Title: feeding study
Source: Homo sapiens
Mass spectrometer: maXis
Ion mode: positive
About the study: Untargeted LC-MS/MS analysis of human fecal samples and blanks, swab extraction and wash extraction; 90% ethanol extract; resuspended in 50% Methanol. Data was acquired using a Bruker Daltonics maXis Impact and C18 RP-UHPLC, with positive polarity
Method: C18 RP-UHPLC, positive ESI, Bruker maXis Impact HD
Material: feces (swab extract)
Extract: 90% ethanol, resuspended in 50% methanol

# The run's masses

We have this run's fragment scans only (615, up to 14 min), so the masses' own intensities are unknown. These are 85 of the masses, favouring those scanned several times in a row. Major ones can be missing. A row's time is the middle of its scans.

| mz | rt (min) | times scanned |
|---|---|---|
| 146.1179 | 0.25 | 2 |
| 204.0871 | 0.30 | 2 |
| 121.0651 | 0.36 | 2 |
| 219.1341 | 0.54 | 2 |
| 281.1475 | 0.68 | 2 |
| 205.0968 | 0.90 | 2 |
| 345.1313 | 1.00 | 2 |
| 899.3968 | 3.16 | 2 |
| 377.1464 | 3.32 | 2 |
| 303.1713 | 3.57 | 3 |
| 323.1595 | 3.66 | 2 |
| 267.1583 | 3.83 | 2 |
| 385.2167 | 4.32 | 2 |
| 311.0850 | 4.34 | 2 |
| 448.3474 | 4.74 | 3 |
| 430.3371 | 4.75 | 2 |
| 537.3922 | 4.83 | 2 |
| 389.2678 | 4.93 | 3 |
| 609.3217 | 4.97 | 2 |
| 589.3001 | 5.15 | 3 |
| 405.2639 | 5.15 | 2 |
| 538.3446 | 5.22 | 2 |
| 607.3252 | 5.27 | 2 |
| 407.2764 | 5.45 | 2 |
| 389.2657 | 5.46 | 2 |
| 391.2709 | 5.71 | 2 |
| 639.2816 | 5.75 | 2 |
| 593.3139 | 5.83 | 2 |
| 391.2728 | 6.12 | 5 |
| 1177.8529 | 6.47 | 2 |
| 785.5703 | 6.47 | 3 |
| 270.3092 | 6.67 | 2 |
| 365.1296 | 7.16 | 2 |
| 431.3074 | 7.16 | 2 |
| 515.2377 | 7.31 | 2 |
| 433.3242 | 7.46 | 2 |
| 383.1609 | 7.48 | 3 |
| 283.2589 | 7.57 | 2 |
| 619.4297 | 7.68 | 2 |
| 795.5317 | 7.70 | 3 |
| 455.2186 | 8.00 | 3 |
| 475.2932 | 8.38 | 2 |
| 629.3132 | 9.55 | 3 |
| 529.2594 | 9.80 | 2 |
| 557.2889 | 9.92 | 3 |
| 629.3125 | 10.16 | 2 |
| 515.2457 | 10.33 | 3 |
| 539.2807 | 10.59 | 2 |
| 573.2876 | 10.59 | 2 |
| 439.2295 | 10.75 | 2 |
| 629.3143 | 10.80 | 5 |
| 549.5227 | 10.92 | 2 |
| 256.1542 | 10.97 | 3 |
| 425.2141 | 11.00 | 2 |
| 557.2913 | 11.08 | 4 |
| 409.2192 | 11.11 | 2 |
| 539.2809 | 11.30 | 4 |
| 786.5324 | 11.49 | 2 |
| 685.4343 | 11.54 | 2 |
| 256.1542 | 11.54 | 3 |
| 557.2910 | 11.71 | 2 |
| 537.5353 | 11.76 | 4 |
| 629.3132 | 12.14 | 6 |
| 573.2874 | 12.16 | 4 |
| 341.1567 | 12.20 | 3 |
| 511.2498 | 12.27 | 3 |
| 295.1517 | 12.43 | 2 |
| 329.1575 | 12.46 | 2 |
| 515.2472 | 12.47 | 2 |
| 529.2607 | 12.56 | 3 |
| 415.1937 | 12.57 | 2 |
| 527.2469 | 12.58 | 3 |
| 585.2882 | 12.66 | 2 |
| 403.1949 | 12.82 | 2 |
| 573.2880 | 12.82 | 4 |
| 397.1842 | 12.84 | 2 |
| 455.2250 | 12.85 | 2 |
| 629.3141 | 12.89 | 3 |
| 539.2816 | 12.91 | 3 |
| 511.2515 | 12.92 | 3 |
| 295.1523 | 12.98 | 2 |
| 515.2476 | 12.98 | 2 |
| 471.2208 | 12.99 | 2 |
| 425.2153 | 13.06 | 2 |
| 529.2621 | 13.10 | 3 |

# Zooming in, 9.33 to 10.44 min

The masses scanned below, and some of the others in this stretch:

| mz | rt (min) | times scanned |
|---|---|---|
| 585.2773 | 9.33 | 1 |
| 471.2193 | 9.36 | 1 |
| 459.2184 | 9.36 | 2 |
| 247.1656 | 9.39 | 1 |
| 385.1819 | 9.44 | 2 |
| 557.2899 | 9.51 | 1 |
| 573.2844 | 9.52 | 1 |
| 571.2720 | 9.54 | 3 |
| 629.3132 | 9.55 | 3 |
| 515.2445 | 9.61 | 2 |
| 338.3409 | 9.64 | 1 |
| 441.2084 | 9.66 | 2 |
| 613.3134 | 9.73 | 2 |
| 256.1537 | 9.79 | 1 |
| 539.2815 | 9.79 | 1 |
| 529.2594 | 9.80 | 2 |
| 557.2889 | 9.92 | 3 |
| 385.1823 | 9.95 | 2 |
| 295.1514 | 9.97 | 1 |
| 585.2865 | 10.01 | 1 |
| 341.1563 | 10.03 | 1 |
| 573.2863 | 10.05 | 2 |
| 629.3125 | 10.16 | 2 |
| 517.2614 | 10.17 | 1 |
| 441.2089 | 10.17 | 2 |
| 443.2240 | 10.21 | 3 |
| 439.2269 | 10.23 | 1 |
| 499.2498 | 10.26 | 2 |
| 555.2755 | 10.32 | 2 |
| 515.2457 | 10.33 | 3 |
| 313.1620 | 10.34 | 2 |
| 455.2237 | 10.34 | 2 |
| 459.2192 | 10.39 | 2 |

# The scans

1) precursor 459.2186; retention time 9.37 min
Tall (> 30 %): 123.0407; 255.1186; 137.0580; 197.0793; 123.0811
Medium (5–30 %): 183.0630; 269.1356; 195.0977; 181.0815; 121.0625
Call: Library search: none. Formula: undetermined.

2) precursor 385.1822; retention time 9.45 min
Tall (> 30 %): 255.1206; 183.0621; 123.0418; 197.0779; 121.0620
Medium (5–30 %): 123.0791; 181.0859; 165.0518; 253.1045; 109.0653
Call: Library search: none. Formula: undetermined. Fragments with one fitting formula: 109.0653 C7H9O+.

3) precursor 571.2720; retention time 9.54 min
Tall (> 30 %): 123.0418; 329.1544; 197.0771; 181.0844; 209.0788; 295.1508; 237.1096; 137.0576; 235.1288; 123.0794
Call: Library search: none. Formula: undetermined.

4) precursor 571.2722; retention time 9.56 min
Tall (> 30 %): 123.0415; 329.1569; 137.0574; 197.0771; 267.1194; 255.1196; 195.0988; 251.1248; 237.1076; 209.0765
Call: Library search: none. Formula: undetermined.

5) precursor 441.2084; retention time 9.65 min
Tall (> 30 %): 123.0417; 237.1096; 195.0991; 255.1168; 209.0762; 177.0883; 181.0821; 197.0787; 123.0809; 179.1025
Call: Ion formula probably C20H34NaO9+. A better scan would help confirm this.
Peak assignments:
177.0883 C9H14NaO2+

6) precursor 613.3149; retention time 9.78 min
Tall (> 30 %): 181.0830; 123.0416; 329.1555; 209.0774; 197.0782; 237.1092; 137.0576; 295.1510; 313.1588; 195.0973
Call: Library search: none. Formula: undetermined.

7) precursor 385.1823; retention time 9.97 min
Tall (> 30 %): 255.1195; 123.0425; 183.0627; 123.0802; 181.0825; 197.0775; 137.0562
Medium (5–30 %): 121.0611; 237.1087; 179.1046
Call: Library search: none. Formula: undetermined.

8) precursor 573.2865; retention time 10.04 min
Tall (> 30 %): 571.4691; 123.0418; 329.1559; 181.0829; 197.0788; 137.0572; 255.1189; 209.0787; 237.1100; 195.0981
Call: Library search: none. Formula: undetermined.

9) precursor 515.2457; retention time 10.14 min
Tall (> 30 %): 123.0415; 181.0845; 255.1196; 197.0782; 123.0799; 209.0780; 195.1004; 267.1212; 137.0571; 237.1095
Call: Ion formula probably C21H35N6O9+. The call may need more than this one scan.
Peak assignments:
267.1212 C10H15N6O3+

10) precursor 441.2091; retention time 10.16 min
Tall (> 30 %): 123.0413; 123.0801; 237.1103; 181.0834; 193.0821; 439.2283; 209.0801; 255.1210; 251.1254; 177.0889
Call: Ion C20H34NaO9+, likely [M+Na]+ of C20H34O9; structure open. A better scan would help confirm this.
Peak assignments:
177.0889 C9H14NaO2+
251.1254 C12H20NaO4+

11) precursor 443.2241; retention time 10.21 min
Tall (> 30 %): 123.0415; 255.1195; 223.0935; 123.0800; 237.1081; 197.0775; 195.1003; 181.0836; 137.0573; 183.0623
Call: Ion C20H36NaO9+, likely [M+Na]+ of C20H36O9; structure open.
Peak assignments:
183.0623 C7H12NaO4+
223.0935 C10H16NaO4+

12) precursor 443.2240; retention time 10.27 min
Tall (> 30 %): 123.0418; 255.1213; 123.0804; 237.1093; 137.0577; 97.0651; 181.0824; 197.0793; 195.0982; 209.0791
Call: Ion C20H36NaO9+, likely [M+Na]+ of C20H36O9; structure open.
Peak assignments:
97.0651 C6H9O+

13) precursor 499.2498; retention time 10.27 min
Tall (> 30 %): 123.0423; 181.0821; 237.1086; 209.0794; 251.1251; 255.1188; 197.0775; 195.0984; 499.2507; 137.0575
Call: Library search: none. Formula: undetermined.

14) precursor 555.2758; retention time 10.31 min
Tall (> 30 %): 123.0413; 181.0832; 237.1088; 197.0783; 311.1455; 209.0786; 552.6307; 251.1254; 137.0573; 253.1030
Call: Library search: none. Formula: undetermined.

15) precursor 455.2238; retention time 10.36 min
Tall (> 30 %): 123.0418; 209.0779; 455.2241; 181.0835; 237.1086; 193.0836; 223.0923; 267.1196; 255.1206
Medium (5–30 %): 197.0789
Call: Ion C21H36NaO9+, likely [M+Na]+ of C21H36O9; structure open. A better scan would help confirm this.
Peak assignments:
193.0836 C9H14NaO3+
267.1196 C12H20NaO5+
455.2241 precursor

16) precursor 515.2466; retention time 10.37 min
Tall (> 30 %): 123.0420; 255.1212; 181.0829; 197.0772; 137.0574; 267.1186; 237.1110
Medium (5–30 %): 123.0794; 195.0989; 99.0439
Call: Ion formula probably C21H35N6O9+. The call may need more than this one scan.
Peak assignments:
99.0439 C5H7O2+

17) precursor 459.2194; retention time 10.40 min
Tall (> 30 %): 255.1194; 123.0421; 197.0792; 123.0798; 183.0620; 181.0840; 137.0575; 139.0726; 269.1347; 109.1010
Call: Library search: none. Formula: undetermined. Fragments with one fitting formula: 109.1010 C8H13+.

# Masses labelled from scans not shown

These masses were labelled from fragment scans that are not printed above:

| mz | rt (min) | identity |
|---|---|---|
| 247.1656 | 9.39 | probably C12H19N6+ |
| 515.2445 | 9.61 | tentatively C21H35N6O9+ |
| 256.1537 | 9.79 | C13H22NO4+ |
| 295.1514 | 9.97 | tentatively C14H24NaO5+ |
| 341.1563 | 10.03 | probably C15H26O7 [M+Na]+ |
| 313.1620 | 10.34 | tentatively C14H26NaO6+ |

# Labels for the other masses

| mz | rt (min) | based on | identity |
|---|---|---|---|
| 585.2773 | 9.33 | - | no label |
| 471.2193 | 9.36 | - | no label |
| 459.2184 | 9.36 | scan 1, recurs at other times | no label (perhaps background, or a peak's tail) |
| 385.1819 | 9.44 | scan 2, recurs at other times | no label (perhaps background, or a peak's tail) |
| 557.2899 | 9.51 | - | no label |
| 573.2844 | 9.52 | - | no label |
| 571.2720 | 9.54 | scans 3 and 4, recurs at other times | no label (perhaps background, or a peak's tail) |
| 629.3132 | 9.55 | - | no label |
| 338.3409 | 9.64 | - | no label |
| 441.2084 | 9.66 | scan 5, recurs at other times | tentatively C20H34NaO9+ (perhaps background, or a peak's tail) |
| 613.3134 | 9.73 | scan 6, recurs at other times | no label (perhaps background, or a peak's tail) |
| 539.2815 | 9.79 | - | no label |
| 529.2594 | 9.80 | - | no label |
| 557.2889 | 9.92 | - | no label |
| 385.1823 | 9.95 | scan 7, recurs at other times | no label (perhaps background, or a peak's tail) |
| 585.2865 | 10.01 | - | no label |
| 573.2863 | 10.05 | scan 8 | no label |
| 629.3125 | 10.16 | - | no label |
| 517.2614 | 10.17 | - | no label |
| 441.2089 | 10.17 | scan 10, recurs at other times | probably C20H34O9 [M+Na]+ (perhaps background, or a peak's tail) |
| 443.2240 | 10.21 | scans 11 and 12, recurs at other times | probably C20H36O9 [M+Na]+ (perhaps background, or a peak's tail) |
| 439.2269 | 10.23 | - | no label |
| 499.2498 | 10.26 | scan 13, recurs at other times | no label (perhaps background, or a peak's tail) |
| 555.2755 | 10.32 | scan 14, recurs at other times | no label (perhaps background, or a peak's tail) |
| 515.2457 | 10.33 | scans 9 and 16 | tentatively C21H35N6O9+ |
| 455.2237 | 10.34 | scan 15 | probably C21H36O9 [M+Na]+ |
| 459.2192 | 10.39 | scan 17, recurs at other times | no label (perhaps background, or a peak's tail) |